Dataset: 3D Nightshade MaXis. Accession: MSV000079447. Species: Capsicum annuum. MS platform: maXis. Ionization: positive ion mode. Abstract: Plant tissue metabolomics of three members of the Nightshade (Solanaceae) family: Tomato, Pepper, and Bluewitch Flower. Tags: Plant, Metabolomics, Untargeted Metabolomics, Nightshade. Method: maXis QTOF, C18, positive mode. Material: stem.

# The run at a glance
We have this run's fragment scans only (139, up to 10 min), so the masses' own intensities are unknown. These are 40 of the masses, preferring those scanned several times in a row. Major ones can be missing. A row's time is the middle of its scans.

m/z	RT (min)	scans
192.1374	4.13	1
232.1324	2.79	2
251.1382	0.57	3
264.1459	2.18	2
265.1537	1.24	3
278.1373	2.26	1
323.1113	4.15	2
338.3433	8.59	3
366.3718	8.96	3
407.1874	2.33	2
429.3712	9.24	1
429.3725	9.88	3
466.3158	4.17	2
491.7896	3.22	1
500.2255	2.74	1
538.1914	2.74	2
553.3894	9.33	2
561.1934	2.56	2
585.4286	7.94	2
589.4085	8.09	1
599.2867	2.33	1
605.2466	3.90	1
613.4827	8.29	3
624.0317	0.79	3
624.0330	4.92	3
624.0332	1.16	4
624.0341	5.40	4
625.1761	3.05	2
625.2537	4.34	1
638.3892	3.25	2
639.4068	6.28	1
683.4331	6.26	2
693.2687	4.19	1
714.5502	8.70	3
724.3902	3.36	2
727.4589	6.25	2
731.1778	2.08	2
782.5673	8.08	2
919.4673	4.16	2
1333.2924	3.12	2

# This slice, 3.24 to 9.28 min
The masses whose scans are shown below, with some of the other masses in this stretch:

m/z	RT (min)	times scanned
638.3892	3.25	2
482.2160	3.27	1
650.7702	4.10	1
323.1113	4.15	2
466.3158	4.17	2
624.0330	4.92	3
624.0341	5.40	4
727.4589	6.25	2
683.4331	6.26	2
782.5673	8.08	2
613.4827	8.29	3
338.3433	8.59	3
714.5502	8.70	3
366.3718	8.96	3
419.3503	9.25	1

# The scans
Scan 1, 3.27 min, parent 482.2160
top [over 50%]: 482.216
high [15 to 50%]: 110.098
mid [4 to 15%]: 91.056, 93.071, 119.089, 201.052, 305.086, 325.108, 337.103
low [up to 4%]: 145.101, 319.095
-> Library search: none. No formula scored well. Small ions: 145.101 C11H13+, 110.098 C7H12N+.

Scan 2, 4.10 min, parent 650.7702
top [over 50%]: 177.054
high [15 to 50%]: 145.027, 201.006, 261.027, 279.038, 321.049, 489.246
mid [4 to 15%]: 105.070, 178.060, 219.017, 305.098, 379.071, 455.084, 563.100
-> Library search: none. No formula scored well. Small ions: 105.070 C8H9+.

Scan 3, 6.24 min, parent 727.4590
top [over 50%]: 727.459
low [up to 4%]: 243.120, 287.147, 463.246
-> Likely formula C37H68O12 ([M+Na]+, ion C37H68NaO12+).
Chance of each structure for C37H68O12 [M+Na]+: CCCCCCCCCc1ccc(OCCOCCOCCOCCOCCOCCOCCOCCOCCOCCOCCO)cc1 0.43 | not listed 0.57
Annotated peaks: 243.120 = C10H20NaO5+ | 727.459 = C37H68NaO12+ (precursor)

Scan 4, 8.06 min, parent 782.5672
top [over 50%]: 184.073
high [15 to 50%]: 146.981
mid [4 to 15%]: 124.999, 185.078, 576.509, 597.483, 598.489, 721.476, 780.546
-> Ion formula probably C44H81NO8P+.
Annotated peaks: 124.999 = C2H6O4P+ | 184.073 = C5H15NO4P+ | 576.509 = C33H71NO4P+

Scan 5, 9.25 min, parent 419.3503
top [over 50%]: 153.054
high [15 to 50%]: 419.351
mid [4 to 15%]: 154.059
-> Likely formula C27H46O3 ([M+H]+, ion C27H47O3+). A better scan would help confirm this.
Chance of each structure for C27H46O3 [M+H]+: CCCCCCCCCCCCCCCCCCCCC1=CC(=O)C=C(OC)C1=O (in silico) 0.07 | COc1c(O)cc(O)cc1CCC(C)CCCC(C)CCCC(C)CCC=C(C)C 0.03 | not listed 0.90
Annotated peaks: 153.054 = C8H9O3+ | 419.351 = C27H47O3+ (precursor)

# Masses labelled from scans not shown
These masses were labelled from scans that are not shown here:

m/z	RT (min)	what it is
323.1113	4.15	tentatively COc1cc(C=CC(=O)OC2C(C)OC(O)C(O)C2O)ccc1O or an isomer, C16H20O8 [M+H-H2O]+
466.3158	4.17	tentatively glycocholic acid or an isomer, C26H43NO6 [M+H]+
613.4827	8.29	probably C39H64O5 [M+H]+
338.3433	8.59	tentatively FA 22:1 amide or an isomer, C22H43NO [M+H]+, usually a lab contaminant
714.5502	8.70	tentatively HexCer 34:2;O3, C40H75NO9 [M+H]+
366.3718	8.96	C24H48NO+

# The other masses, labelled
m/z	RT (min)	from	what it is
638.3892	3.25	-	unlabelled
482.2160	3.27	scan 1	unlabelled
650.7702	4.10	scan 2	unlabelled
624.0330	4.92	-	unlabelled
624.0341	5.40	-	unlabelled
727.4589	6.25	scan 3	probably C37H68O12 [M+Na]+, in a PEG-type series, so probably a contaminant
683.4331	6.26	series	probably a PEG-type polymer or detergent, in a series with steps of C2H4O
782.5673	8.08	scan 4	tentatively C44H81NO8P+
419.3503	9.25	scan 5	probably C27H46O3 [M+H]+